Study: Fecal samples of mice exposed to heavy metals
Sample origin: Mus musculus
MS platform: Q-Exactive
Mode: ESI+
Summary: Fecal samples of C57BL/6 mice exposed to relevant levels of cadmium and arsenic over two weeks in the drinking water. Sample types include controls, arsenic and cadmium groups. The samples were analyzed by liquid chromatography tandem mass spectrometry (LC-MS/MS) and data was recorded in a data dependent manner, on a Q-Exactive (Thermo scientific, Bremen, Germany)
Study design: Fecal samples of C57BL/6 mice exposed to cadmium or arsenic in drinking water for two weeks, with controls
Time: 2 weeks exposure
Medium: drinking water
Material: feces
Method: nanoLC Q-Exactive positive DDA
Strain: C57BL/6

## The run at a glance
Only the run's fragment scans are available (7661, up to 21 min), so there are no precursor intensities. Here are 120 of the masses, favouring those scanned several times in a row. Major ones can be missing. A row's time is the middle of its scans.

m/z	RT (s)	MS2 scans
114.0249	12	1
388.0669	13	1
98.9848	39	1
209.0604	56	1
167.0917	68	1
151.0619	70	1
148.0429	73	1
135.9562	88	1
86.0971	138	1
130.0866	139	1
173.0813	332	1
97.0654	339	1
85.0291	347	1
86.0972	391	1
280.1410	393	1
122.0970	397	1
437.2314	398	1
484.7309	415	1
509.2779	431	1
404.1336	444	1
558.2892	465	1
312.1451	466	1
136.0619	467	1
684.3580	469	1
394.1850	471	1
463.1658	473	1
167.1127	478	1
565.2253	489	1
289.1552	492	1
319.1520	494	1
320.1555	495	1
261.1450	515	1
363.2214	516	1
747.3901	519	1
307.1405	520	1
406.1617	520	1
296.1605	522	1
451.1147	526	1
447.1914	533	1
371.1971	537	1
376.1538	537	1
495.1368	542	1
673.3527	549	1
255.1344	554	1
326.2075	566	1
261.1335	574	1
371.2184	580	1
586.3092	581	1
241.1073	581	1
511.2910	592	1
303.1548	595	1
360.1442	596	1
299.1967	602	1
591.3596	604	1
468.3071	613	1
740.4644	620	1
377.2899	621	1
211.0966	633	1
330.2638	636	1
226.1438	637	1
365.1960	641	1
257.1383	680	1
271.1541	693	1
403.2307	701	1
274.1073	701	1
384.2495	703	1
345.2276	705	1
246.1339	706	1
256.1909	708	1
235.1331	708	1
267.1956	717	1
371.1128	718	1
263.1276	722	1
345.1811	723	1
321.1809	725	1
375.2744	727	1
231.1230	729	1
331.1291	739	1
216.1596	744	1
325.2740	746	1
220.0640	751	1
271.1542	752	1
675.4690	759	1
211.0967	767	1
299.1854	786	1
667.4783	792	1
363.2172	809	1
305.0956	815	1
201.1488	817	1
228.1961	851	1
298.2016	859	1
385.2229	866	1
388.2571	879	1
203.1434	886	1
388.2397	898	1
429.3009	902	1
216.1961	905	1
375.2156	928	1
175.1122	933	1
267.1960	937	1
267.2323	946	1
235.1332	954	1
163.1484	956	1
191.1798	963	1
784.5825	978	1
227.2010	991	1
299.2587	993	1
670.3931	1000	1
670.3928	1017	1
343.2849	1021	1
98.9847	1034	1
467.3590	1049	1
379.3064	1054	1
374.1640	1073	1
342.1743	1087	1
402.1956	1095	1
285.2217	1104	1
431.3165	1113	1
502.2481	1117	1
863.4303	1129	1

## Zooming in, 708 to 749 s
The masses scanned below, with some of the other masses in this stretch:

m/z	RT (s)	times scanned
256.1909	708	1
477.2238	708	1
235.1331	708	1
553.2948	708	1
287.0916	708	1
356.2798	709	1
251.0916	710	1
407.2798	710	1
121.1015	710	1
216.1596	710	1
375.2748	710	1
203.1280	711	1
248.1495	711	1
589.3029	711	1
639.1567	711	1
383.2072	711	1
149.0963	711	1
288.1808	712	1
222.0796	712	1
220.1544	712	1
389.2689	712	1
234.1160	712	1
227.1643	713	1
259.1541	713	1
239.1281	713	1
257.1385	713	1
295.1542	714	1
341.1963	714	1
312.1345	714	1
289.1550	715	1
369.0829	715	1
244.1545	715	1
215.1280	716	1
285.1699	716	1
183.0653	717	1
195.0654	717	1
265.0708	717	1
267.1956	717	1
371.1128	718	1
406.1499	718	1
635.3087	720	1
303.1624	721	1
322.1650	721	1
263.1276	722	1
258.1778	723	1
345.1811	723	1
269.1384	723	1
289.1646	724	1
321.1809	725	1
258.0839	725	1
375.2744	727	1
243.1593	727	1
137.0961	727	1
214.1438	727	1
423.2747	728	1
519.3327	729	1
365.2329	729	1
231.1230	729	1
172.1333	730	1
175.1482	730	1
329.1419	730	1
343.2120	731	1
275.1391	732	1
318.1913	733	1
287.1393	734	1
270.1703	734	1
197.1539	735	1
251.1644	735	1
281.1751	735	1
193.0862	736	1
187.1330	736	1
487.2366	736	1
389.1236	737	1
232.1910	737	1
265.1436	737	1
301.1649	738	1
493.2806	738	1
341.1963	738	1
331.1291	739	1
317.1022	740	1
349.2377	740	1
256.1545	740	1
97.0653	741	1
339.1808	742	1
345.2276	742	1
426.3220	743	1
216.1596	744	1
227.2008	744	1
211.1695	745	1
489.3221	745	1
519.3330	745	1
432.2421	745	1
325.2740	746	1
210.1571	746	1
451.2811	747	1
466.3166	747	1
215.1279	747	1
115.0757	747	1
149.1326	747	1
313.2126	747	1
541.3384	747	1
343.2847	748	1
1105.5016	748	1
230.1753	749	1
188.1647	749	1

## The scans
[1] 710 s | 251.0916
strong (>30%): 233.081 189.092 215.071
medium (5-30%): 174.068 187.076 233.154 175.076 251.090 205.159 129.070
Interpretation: C13H15O5+; most likely C13H14O5 as [M+H]+. No structure assigned. Confidence 0.97.
Annotated peaks: 129.070 C10H9+ (loss of C3H6O5) | 174.068 C11H10O2+• | 175.076 C11H11O2+ (loss of C2H4O3) | 187.076 C12H11O2+ (loss of CH2O2 + H2O) | 189.092 C12H13O2+ (loss of CH2O3) | 215.071 C13H11O3+ (loss of 2 H2O) | 233.081 C13H13O4+ (loss of H2O) | 251.090 precursor

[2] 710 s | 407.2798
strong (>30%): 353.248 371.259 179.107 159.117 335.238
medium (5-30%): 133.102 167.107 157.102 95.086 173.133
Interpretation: C24H39O5+; most likely C24H38O5 as [M+H]+. No structure assigned. Confidence 0.98.
Annotated peaks: 95.086 C7H11+ | 133.102 C10H13+ | 157.102 C12H13+ | 159.117 C12H15+ | 167.107 C10H15O2+ | 173.133 C13H17+ | 179.107 C11H15O2+ | 335.238 C24H31O+ | 353.248 C24H33O2+ (loss of 3 H2O) | 371.259 C24H35O3+ (loss of 2 H2O)

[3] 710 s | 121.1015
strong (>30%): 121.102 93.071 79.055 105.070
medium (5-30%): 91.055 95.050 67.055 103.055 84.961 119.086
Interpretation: The ion is C9H13+. Confidence 1.00.
Annotated peaks: 67.055 C5H7+ (loss of C4H6) | 79.055 C6H7+ (loss of C3H6) | 91.055 C7H7+ (loss of C2H6) | 93.071 C7H9+ (loss of C2H4) | 105.070 C8H9+ (loss of CH4) | 121.102 precursor

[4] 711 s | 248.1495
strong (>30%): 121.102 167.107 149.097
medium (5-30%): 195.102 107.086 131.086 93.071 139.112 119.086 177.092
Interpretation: C11H22NO5+; most likely C11H18O5 as [M+NH4]+. No structure assigned. Confidence 0.98.
Annotated peaks: 93.071 C7H9+ | 107.086 C8H11+ | 119.086 C9H11+ | 121.102 C9H13+ | 131.086 C10H11+ | 139.112 C9H15O+ (loss of C2H7NO4) | 149.097 C10H13O+ | 167.107 C10H15O2+ | 177.092 C11H13O2+ | 195.102 C11H15O3+ (loss of 2 H2O + NH3)

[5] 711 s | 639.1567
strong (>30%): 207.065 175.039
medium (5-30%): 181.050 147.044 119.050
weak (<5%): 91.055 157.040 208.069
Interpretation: The ion is C28H31O17+. Confidence 0.99. Class: Organooxygen compounds.
Annotated peaks: 119.050 C8H7O+ | 147.044 C9H7O2+ | 175.039 C10H7O3+ | 181.050 C9H9O4+ | 207.065 C11H11O4+

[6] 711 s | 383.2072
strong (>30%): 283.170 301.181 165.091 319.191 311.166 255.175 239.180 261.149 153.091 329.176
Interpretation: Precursor ion composition C20H31O7+; no structure assigned.
Annotated peaks: 153.091 C9H13O2+ | 165.091 C10H13O2+ | 239.180 C18H23+ | 255.175 C18H23O+ | 261.149 C16H21O3+ (loss of C4H10O4) | 283.170 C19H23O2+ | 301.181 C19H25O3+ | 311.166 C20H23O3+ | 319.191 C19H27O4+ (loss of CH2O2 + H2O) | 329.176 C20H25O4+ (loss of 3 H2O)

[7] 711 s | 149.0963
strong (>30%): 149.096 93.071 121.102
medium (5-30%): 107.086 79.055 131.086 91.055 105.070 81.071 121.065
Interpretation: The ion is C10H13O+. Confidence 1.00.
Annotated peaks: 79.055 C6H7+ (loss of C4H6O) | 81.071 C6H9+ (loss of C4H4O) | 91.055 C7H7+ (loss of C3H6O) | 93.071 C7H9+ (loss of C3H4O) | 105.070 C8H9+ (loss of C2H4O) | 107.086 C8H11+ (loss of C2H2O) | 121.065 C8H9O+ (loss of C2H4) | 121.102 C9H13+ (loss of CO) | 131.086 C10H11+ (loss of H2O) | 149.096 precursor

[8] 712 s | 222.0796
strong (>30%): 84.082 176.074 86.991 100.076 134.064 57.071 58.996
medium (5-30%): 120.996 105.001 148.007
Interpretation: C8H16NO4S+; most likely C8H15NO4S as [M+H]+. No structure assigned. Confidence 0.91.
Annotated peaks: 57.071 C4H9+ (loss of C4H7NO4S) | 58.996 C2H3S+ (loss of C6H13NO4) | 84.082 C5H10N+ (loss of C3H6O4S) | 86.991 C3H3OS+ (loss of C5H13NO3) | 100.076 C5H10NO+ (loss of C3H6O3S) | 105.001 C3H5O2S+ (loss of C5H11NO2) | 120.996 C3H5O3S+ (loss of C5H11NO) | 134.064 C5H12NOS+ (loss of C3H4O3) | 148.007 C4H6NO3S+ (loss of C4H10O) | 176.074 C7H14NO2S+ (loss of CH2O2)

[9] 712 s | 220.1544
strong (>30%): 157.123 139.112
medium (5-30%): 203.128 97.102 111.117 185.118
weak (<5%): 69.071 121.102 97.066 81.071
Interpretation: C10H22NO4+; most likely C10H18O4 as [M+NH4]+. No structure assigned. Confidence 0.99.
Annotated peaks: 69.071 C5H9+ (loss of C5H13NO4) | 97.102 C7H13+ (loss of C3H9NO4) | 111.117 C8H15+ (loss of C2H7NO4) | 121.102 C9H13+ | 139.112 C9H15O+ | 157.123 C9H17O2+ (loss of CH5NO2) | 185.118 C10H17O3+ (loss of H2O + NH3) | 203.128 C10H19O4+ (loss of NH3)

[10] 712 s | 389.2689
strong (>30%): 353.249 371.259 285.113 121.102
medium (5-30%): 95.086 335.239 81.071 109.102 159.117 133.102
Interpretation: The ion is C24H37O4+. Confidence 1.00.
Ranked candidates: CC(CCC(=O)O)C1CCC2C3C(=O)C(O)C4CC(O)CCC4(C)C3CCC12C as [M+H-H2O]+, p=7% | 3beta,7alpha,12alpha-Trihydroxychol-5-en-24-oic Acid, CC(CCC(=O)O)C1CCC2C3C(O)C=C4CC(O)CCC4(C)C3CC(O)C12C as [M+H-H2O]+, p=6% | 7alpha-hydroxy-3-oxochol-4-en-24-oate, CC(CCC(=O)O)C1CCC2C3C(O)CC4=CC(=O)CCC4(C)C3CCC12C as [M+H]+, p=4% | something else, p=83%
Annotated peaks: 81.071 C6H9+ | 95.086 C7H11+ | 109.102 C8H13+ | 121.102 C9H13+ | 133.102 C10H13+ | 159.117 C12H15+ | 335.239 C24H31O+ (loss of 3 H2O) | 353.249 C24H33O2+ (loss of 2 H2O) | 371.259 C24H35O3+ (loss of H2O)

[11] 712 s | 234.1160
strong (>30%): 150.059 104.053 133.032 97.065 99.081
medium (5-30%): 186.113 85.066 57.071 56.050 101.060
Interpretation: C10H20NO3S+; most likely C10H19NO3S as [M+H]+. No structure assigned. Confidence 0.99.
Annotated peaks: 56.050 C3H6N+ (loss of C7H14O3S) | 57.071 C4H9+ (loss of C6H11NO3S) | 85.066 C5H9O+ (loss of C5H11NO2S) | 97.065 C6H9O+ (loss of C4H11NO2S) | 99.081 C6H11O+ (loss of C4H9NO2S) | 101.060 C5H9O2+ (loss of C5H11NOS) | 104.053 C4H10NS+ (loss of C6H10O3) | 133.032 C5H9O2S+ (loss of C5H11NO) | 150.059 C5H12NO2S+ (loss of C5H8O) | 186.113 C9H16NO3+ (loss of CH4S)

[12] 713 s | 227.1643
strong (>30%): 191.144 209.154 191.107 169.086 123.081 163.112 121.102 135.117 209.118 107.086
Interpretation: C13H23O3+; most likely C13H22O3 as [M+H]+. No structure assigned. Confidence 0.95.
Annotated peaks: 107.086 C8H11+ (loss of C5H12O3) | 121.102 C9H13+ (loss of C4H10O3) | 123.081 C8H11O+ (loss of C5H12O2) | 135.117 C10H15+ (loss of C3H8O3) | 163.112 C11H15O+ | 169.086 C9H13O3+ (loss of C4H10) | 191.144 C13H19O+ (loss of 2 H2O) | 209.154 C13H21O2+ (loss of H2O)

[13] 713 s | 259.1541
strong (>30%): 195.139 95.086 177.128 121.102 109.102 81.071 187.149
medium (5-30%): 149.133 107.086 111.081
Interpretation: Best ion formula, uncertain: C13H23O5+. Confidence 0.81.
Annotated peaks: 81.071 C6H9+ (loss of C7H14O5) | 95.086 C7H11+ (loss of C6H12O5) | 107.086 C8H11+ (loss of C5H12O5) | 109.102 C8H13+ (loss of C5H10O5) | 111.081 C7H11O+ (loss of C6H12O4) | 121.102 C9H13+ (loss of C4H10O5) | 149.133 C11H17+ (loss of C2H6O5) | 177.128 C12H17O+ | 195.139 C12H19O2+ (loss of CH2O2 + H2O)

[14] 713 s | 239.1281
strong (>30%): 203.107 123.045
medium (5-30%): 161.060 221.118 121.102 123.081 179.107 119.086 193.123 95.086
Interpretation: The ion is C13H19O4+. Confidence 0.99.
Annotated peaks: 95.086 C7H11+ (loss of C6H8O4) | 119.086 C9H11+ (loss of C4H8O4) | 121.102 C9H13+ (loss of C4H6O4) | 123.045 C7H7O2+ (loss of C6H12O2) | 123.081 C8H11O+ (loss of C5H8O3) | 161.060 C10H9O2+ | 179.107 C11H15O2+ (loss of C2H4O2) | 193.123 C12H17O2+ (loss of CH2O2) | 203.107 C13H15O2+ (loss of 2 H2O) | 221.118 C13H17O3+ (loss of H2O)

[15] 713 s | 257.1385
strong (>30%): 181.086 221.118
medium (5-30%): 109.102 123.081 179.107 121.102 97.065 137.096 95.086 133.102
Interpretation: C13H21O5+; most likely C13H20O5 as [M+H]+. No structure assigned. Confidence 0.76.
Annotated peaks: 95.086 C7H11+ (loss of C6H10O5) | 97.065 C6H9O+ (loss of C7H12O4) | 109.102 C8H13+ (loss of C5H8O5) | 121.102 C9H13+ (loss of C4H8O5) | 123.081 C8H11O+ (loss of C5H10O4) | 133.102 C10H13+ (loss of C3H8O5) | 137.096 C9H13O+ (loss of C4H8O4) | 179.107 C11H15O2+ (loss of C2H6O3) | 181.086 C10H13O3+ (loss of C3H8O2) | 221.118 C13H17O3+ (loss of 2 H2O)

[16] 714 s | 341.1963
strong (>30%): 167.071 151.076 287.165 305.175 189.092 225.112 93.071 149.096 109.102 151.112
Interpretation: The ion is C18H29O6+. Confidence 0.99.
Annotated peaks: 93.071 C7H9+ | 109.102 C8H13+ | 149.096 C10H13O+ (loss of C8H16O5) | 151.076 C9H11O2+ (loss of C9H18O4) | 151.112 C10H15O+ (loss of C8H14O5) | 167.071 C9H11O3+ (loss of C9H18O3) | 225.112 C12H17O4+ (loss of C6H12O2) | 287.165 C18H23O3+ (loss of 3 H2O) | 305.175 C18H25O4+ (loss of 2 H2O)

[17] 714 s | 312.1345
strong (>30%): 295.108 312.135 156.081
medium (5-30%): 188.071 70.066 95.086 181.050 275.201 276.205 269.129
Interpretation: C17H18N3O3+; most likely C17H17N3O3 as [M+H]+. No structure assigned. Confidence 0.88.
Annotated peaks: 70.066 C4H8N+ | 95.086 C7H11+ | 156.081 C11H10N+ (loss of C6H8N2O3) | 188.071 C11H10NO2+ (loss of C6H8N2O) | 269.129 C16H17N2O2+ (loss of HNCO) | 295.108 C17H15N2O3+ (loss of NH3) | 312.135 precursor

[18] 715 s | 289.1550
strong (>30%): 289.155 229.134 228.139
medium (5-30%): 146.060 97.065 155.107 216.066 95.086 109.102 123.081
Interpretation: C16H21N2O3+; most likely C16H20N2O3 as [M+H]+. No structure assigned. Confidence 0.79.
Annotated peaks: 95.086 C7H11+ (loss of C9H10N2O3) | 97.065 C6H9O+ (loss of C10H12N2O2) | 109.102 C8H13+ (loss of C8H8N2O3) | 123.081 C8H11O+ (loss of C8H10N2O2) | 146.060 C9H8NO+ (loss of C7H13NO2) | 155.107 C9H15O2+ (loss of C7H6N2O) | 216.066 C12H10NO3+ (loss of C4H11N) | 228.139 C15H18NO+ (loss of CH3NO2) | 229.134 C14H17N2O+ (loss of C2H4O2) | 289.155 precursor

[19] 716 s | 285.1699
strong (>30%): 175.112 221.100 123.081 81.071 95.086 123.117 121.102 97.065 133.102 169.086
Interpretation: C15H25O5+; most likely C15H24O5 as [M+H]+. No structure assigned. Confidence 0.95.
Ranked candidates for C15H24O5 [M+H]+: Dihydroartemisinin, CC1CCC2C(C)C(O)OC3OC4(C)CCC1C32OO4, p=46% | CC1C(=O)OC2C1CCC(C)(O)C1(O)CCC(O)C21C, p=5% | CC1CCCC(C)(O)C(O)C2OC(=O)C(C)C2CC1=O, p=3% | something else, p=46%
Annotated peaks: 81.071 C6H9+ | 95.086 C7H11+ (loss of C8H14O5) | 97.065 C6H9O+ (loss of C9H16O4) | 121.102 C9H13+ (loss of C6H12O5) | 123.081 C8H11O+ (loss of C7H14O4) | 123.117 C9H15+ (loss of C6H10O5) | 133.102 C10H13+ (loss of C5H12O5) | 169.086 C9H13O3+ (loss of C6H12O2) | 175.112 C12H15O+

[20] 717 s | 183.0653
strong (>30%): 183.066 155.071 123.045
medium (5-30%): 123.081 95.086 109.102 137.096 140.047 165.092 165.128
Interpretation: The ion is C9H11O4+. Confidence 1.00.
Ranked candidates for C9H10O4 [M+H]+: Syringaldehyde, COc1cc(C=O)cc(OC)c1O, p=7% | 2-hydroxy-4,6-dimethoxybenzaldehyde, COc1cc(O)c(C=O)c(OC)c1, p=5% | something else, p=88%
Annotated peaks: 95.086 C7H11+ (loss of C2O4) | 123.045 C7H7O2+ (loss of C2H4O2) | 140.047 C7H8O3+• | 155.071 C8H11O3+ (loss of CO) | 183.066 precursor

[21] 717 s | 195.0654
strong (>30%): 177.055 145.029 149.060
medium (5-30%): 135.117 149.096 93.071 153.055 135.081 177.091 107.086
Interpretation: The ion is C10H11O4+. Confidence 1.00.
Annotated peaks: 93.071 C7H9+ (loss of C3H2O4) | 107.086 C8H11+ (loss of C2O4) | 145.029 C9H5O2+ | 149.060 C9H9O2+ (loss of CH2O2) | 153.055 C8H9O3+ (loss of C2H2O) | 177.055 C10H9O3+ (loss of H2O)

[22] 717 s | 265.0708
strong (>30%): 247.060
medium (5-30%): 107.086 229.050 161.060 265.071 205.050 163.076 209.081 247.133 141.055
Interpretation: C13H13O6+; most likely C13H12O6 as [M+H]+. No structure assigned. Confidence 0.97.
Annotated peaks: 141.055 C7H9O3+ (loss of C6H4O3) | 161.060 C10H9O2+ (loss of C3H4O4) | 163.076 C10H11O2+ (loss of C3H2O4) | 205.050 C11H9O4+ (loss of C2H4O2) | 209.081 C11H13O4+ (loss of C2O2) | 229.050 C13H9O4+ (loss of 2 H2O) | 247.060 C13H11O5+ (loss of H2O) | 265.071 precursor

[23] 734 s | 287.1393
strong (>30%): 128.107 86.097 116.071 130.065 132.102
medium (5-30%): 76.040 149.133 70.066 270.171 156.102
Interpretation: The ion is C16H19N2O3+. Confidence 1.00.
Annotated peaks: 70.066 C4H8N+ | 76.040 C2H6NO2+ | 86.097 C5H12N+ | 116.071 C5H10NO2+ (loss of C11H9NO) | 128.107 C7H14NO+ (loss of C9H5NO2) | 130.065 C9H8N+ (loss of C7H11NO3) | 132.102 C6H14NO2+ (loss of C10H5NO) | 156.102 C8H14NO2+ (loss of C8H5NO)

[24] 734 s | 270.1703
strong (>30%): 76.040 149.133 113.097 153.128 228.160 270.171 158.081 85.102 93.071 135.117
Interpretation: The ion is C14H24NO4+. Confidence 1.00. Class: Carboxylic acids and derivatives.
Annotated peaks: 76.040 C2H6NO2+ (loss of C12H18O2) | 85.102 C6H13+ (loss of C8H11NO4) | 93.071 C7H9+ (loss of C7H15NO4) | 113.097 C7H13O+ (loss of C7H11NO3) | 135.117 C10H15+ (loss of C4H9NO4) | 149.133 C11H17+ (loss of C3H7NO4) | 153.128 C10H17O+ (loss of C4H7NO3) | 158.081 C7H12NO3+ (loss of C7H12O) | 228.160 C12H22NO3+ (loss of C2H2O) | 270.171 precursor

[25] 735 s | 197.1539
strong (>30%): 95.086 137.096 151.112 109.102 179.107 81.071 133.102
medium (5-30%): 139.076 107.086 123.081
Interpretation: The ion is C12H21O2+. Confidence 1.00.
Annotated peaks: 81.071 C6H9+ (loss of C6H12O2) | 95.086 C7H11+ (loss of C5H10O2) | 107.086 C8H11+ (loss of C4H10O2) | 109.102 C8H13+ (loss of C4H8O2) | 123.081 C8H11O+ (loss of C4H10O) | 133.102 C10H13+ | 137.096 C9H13O+ (loss of C3H8O) | 139.076 C8H11O2+ (loss of C4H10) | 151.112 C10H15O+ (loss of C2H6O)

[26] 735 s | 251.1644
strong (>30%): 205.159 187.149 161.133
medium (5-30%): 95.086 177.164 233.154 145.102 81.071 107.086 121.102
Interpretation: The ion is C15H23O3+. Confidence 1.00.
Annotated peaks: 81.071 C6H9+ (loss of C9H14O3) | 95.086 C7H11+ (loss of C8H12O3) | 107.086 C8H11+ (loss of C7H12O3) | 121.102 C9H13+ (loss of C6H10O3) | 145.102 C11H13+ (loss of C4H10O3) | 161.133 C12H17+ (loss of C3H6O3) | 177.164 C13H21+ (loss of C2H2O3) | 187.149 C14H19+ (loss of CH2O2 + H2O) | 205.159 C14H21O+ (loss of CH2O2) | 233.154 C15H21O2+ (loss of H2O)

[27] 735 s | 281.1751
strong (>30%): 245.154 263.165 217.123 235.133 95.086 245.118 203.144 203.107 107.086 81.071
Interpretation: The ion is C16H25O4+. Confidence 1.00.
Annotated peaks: 81.071 C6H9+ | 95.086 C7H11+ (loss of C9H14O4) | 107.086 C8H11+ (loss of C8H14O4) | 203.107 C13H15O2+ | 203.144 C14H19O+ (loss of C2H6O3) | 217.123 C14H17O2+ | 235.133 C14H19O3+ (loss of C2H6O) | 245.154 C16H21O2+ (loss of 2 H2O) | 263.165 C16H23O3+ (loss of H2O)

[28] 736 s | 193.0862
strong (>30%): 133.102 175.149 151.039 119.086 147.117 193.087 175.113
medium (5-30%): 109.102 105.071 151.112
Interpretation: The ion is C11H13O3+. Confidence 1.00.
Annotated peaks: 105.071 C8H9+ (loss of C3H4O3) | 109.102 C8H13+ (loss of C3O3) | 119.086 C9H11+ (loss of C2H2O3) | 151.039 C8H7O3+ (loss of C3H6) | 193.087 precursor

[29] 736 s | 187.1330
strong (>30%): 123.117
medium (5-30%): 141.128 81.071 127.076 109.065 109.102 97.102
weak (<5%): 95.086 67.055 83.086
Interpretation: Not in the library, but it fragments like 3-hydroxy-8-undecenoic acid (CCC=CCCCCC(O)CC(=O)O) offset by -14.0157 = -CH2. So [M+H]+ of C10H18O3. Probably one CH2 fewer (demethylated form or lower homolog); the site is not known. The scaffold is a hypothesis.
Annotated peaks: 67.055 C5H7+ (loss of C5H12O3) | 81.071 C6H9+ (loss of C4H10O3) | 83.086 C6H11+ (loss of C4H8O3) | 95.086 C7H11+ (loss of C3H8O3) | 97.102 C7H13+ (loss of C3H6O3) | 109.065 C7H9O+ | 109.102 C8H13+ (loss of C2H6O3) | 123.117 C9H15+ (loss of CH2O2 + H2O) | 127.076 C7H11O2+ (loss of C3H8O) | 141.128 C9H17O+ (loss of CH2O2)

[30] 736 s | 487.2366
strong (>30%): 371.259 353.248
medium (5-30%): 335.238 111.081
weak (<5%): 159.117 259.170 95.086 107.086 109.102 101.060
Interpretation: Best ion formula, uncertain: C24H39O8S+.

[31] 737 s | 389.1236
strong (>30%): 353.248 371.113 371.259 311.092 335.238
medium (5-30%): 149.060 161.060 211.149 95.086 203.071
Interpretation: Best ion formula, uncertain: C20H21O8+. Confidence 0.76.
Annotated peaks: 95.086 C7H11+ | 149.060 C9H9O2+ | 161.060 C10H9O2+ | 203.071 C12H11O3+ (loss of C8H10O5) | 211.149 C16H19+ (loss of C4H2O8) | 311.092 C18H15O5+ (loss of C2H6O3) | 371.113 C20H19O7+ (loss of H2O)

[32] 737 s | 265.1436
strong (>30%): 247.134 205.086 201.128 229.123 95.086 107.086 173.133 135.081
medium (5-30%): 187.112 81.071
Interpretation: The ion is C15H21O4+. Confidence 1.00.
Ranked candidates for C15H20O4 [M+H]+: CC1=CCCC(C)C(=O)CC2=C(C)C(=O)OC2(O)C1, p=5% | CC1=C2CCC(C)(O)CCC3OC3(C)C=C2OC1=O, p=3% | Istanbulin A, CC1=C2CC3(C)C(C)CCC(=O)C3CC2(O)OC1=O, p=3% | something else, p=89%
Annotated peaks: 81.071 C6H9+ (loss of C9H12O4) | 95.086 C7H11+ (loss of C8H10O4) | 107.086 C8H11+ (loss of C7H10O4) | 135.081 C9H11O+ (loss of C6H10O3) | 173.133 C13H17+ (loss of C2H4O4) | 187.112 C13H15O+ (loss of C2H6O3) | 201.128 C14H17O+ (loss of CH2O2 + H2O) | 205.086 C12H13O3+ (loss of C3H8O) | 229.123 C15H17O2+ (loss of 2 H2O) | 247.134 C15H19O3+ (loss of H2O)

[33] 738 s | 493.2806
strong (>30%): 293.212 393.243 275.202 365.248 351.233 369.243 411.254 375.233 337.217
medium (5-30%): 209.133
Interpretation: No formula scored well. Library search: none.

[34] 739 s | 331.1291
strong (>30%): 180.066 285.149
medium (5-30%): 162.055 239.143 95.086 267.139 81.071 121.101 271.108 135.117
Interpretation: C17H19N2O5+; most likely C17H18N2O5 as [M+H]+. No structure assigned. Confidence 0.77.
Annotated peaks: 81.071 C6H9+ | 95.086 C7H11+ | 121.101 C9H13+ | 135.117 C10H15+ (loss of C7H4N2O5) | 162.055 C9H8NO2+ (loss of C8H11NO3) | 180.066 C9H10NO3+ (loss of C8H9NO2) | 271.108 C15H15N2O3+ (loss of C2H4O2)

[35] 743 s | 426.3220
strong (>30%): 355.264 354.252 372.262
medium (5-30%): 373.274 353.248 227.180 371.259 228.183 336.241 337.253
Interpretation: Likely cholic acid, CC(CCC(=O)O)C1CCC2C3C(O)CC4CC(O)CCC4(C)C3CC(O)C12C or a close isomer (C24H40O5, [M+NH4]+). Confidence 0.88.
Ranked candidates for C24H40O5 [M+NH4]+: cholic acid, CC(CCC(=O)O)C1CCC2C3C(O)CC4CC(O)CCC4(C)C3CC(O)C12C, p=24% | Muricholic acid, CC(CCC(=O)O)C1CCC2C3C(O)C(O)C4CC(O)CCC4(C)C3CCC12C, p=10% | CC(CCC(=O)O)C1CCC2C3C(O)CC4CC(O)CCC4(C)C3C(O)CC12C, p=6% | CC(CCC(=O)O)C1CC(O)C2C3CCC4CC(O)CCC4(C)C3C(O)CC12C, p=5% | CC(CCC(=O)O)C1C(O)CC2C3C(O)CC4CCCCC4(C)C3CC(O)C21C, p=5% | something else, p=50%
Annotated peaks: 227.180 C17H23+ | 337.253 C24H33O+ | 355.264 C24H35O2+ | 373.274 C24H37O3+ (loss of 2 H2O + NH3)

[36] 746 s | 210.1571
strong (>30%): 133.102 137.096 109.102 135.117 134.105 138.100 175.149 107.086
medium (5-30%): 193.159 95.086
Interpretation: The ion is C13H21O2+. The selected precursor is its M+1 isotope peak. Confidence 0.98.

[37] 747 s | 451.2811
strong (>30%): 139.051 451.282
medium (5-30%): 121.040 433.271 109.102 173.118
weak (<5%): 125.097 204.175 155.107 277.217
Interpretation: Best ion formula, uncertain: C24H39N2O6+. Confidence 0.59.
Annotated peaks: 109.102 C8H13+ | 121.040 C6H5N2O+ | 125.097 C8H13O+ | 139.051 C6H7N2O2+ | 155.107 C9H15O2+ | 173.118 C9H17O3+ | 204.175 C14H22N+ | 433.271 C24H37N2O5+ (loss of H2O) | 451.282 precursor

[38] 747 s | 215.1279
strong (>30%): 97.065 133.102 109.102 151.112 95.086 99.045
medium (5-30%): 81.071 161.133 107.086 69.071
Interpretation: Precursor loses CH2O2 + H2O to 151.112, C6H10O4 to 69.071. Small ions: 161.133 C12H17+, 109.102 C8H13+, 107.086 C8H11+, 99.045 C5H7O2+, 97.065 C6H9O+, 95.086 C7H11+, 81.071 C6H9+, 69.071 C5H9+. No formula scored well. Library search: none.

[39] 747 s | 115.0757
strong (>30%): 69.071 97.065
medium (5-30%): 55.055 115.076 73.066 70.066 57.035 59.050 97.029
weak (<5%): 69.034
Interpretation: Precursor loses H2O to 97.065, C2H2O to 73.066, CH2O2 to 69.071, C2H4O2 to 55.055. Small ions: 97.065 C6H9O+, 73.066 C4H9O+, 70.066 C4H8N+, 69.071 C5H9+, 59.050 C3H7O+, 57.035 C3H5O+, 55.055 C4H7+. No formula scored well. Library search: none.

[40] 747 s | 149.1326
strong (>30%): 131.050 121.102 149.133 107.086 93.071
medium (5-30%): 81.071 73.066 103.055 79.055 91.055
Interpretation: The ion is C11H17+. Confidence 1.00.
Annotated peaks: 79.055 C6H7+ (loss of C5H10) | 81.071 C6H9+ (loss of C5H8) | 91.055 C7H7+ (loss of C4H10) | 93.071 C7H9+ (loss of C4H8) | 107.086 C8H11+ (loss of C3H6) | 121.102 C9H13+ (loss of C2H4) | 149.133 precursor

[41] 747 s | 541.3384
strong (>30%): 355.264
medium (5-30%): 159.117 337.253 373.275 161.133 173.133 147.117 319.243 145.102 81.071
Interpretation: C29H49O9+; most likely C29H48O9 as [M+H]+. No structure assigned. Some main peaks are unassigned, so the spectrum may be mixed.

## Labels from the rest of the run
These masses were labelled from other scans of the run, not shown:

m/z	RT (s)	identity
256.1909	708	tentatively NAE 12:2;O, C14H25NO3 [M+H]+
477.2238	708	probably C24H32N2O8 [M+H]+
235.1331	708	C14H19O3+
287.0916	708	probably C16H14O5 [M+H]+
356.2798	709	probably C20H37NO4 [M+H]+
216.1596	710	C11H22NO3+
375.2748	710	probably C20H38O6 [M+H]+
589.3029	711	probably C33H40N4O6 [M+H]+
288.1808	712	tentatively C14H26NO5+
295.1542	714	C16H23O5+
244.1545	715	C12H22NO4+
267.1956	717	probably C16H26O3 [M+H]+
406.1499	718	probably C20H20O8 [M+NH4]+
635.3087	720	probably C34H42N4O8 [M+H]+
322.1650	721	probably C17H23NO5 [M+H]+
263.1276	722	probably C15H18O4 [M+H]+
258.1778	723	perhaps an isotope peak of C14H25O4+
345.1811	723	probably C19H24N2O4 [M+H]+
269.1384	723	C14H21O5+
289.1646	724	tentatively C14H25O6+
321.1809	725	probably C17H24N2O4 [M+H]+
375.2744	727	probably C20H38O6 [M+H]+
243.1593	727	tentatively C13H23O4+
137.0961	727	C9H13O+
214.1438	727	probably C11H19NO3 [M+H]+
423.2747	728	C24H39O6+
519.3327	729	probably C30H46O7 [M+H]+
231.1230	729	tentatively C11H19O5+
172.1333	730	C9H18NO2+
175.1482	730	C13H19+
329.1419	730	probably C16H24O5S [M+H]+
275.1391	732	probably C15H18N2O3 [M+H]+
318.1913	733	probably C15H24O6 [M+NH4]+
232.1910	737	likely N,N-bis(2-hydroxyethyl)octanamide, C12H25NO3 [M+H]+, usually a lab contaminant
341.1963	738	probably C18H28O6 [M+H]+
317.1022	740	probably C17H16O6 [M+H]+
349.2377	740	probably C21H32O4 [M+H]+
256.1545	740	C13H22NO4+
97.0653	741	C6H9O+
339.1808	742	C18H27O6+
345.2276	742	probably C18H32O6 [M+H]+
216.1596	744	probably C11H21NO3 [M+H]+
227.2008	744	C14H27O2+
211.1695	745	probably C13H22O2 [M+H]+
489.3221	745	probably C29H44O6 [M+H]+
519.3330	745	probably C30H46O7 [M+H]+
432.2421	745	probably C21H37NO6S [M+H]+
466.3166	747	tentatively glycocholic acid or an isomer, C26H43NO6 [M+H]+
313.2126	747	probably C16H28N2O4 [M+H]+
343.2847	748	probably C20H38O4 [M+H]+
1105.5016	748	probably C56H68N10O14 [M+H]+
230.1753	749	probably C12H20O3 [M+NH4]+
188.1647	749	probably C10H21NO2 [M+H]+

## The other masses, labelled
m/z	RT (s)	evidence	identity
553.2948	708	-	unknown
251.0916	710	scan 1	probably C13H14O5 [M+H]+
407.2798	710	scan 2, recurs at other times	probably C24H38O5 [M+H]+ (perhaps background, or a peak's tail)
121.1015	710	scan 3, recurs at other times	C9H13+ (perhaps background, or a peak's tail)
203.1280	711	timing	probably [M+H]+ of the molecule that gives 220.1544 (C10H18O4)
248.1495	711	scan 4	probably C11H18O5 [M+NH4]+
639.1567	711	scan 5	C28H31O17+
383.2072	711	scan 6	C20H31O7+
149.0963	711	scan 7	C10H13O+
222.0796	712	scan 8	probably C8H15NO4S [M+H]+
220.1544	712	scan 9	probably C10H18O4 [M+NH4]+
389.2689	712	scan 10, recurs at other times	C24H37O4+ (perhaps background, or a peak's tail)
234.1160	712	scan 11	probably C10H19NO3S [M+H]+
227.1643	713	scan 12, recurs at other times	probably C13H22O3 [M+H]+ (perhaps background, or a peak's tail)
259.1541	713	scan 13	tentatively C13H23O5+
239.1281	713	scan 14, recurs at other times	C13H19O4+ (perhaps background, or a peak's tail)
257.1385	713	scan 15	probably C13H20O5 [M+H]+
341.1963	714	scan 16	C18H29O6+
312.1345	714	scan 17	probably C17H17N3O3 [M+H]+
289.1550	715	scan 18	probably C16H20N2O3 [M+H]+
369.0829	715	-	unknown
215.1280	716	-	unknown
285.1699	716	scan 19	probably C15H24O5 [M+H]+
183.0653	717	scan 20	C9H11O4+
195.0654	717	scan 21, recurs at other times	C10H11O4+ (perhaps background, or a peak's tail)
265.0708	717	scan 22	probably C13H12O6 [M+H]+
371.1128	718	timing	probably [M+H-H2O]+ of the molecule that gives 406.1499 (C20H20O8)
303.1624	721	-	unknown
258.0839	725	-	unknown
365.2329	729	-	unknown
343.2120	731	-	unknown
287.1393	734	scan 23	C16H19N2O3+
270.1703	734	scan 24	C14H24NO4+
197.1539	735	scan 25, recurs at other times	C12H21O2+ (perhaps background, or a peak's tail)
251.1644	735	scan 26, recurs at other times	C15H23O3+ (perhaps background, or a peak's tail)
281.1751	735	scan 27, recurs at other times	C16H25O4+ (perhaps background, or a peak's tail)
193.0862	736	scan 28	C11H13O3+
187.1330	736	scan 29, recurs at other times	probably C10H18O3 [M+H]+ (perhaps background, or a peak's tail)
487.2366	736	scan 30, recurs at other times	tentatively C24H39O8S+ (perhaps background, or a peak's tail)
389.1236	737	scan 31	tentatively C20H21O8+
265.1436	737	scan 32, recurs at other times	C15H21O4+ (perhaps background, or a peak's tail)
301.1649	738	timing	probably [M+H]+ of the molecule that gives 318.1913 (C15H24O6)
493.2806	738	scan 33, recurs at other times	unknown (perhaps background, or a peak's tail)
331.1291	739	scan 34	probably C17H18N2O5 [M+H]+
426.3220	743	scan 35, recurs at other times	likely cholic acid or an isomer, C24H40O5 [M+NH4]+ (perhaps background, or a peak's tail)
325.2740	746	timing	probably [M+H-H2O]+ of the molecule that gives 343.2847 (C20H38O4)
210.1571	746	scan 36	perhaps an isotope peak of C13H21O2+
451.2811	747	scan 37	tentatively C24H39N2O6+
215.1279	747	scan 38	unknown
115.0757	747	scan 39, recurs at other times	unknown (perhaps background, or a peak's tail)
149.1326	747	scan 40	C11H17+
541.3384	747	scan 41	probably C29H48O9 [M+H]+ (the spectrum may be mixed)

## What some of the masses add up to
- At 712 s, 2 masses probably come from one molecule, C10H18O4: 220.1544 [M+NH4]+ and 203.1280 [M+H]+.
- At 718 s, 2 masses probably come from one molecule, C20H20O8: 406.1499 [M+NH4]+ and 371.1128 [M+H-H2O]+.
- At 733 s, 2 masses probably come from one molecule, C15H24O6: 318.1913 [M+NH4]+ and 301.1649 [M+H]+.
- At 748 s, 2 masses probably come from one molecule, C20H38O4: 343.2847 [M+H]+ and 325.2740 [M+H-H2O]+.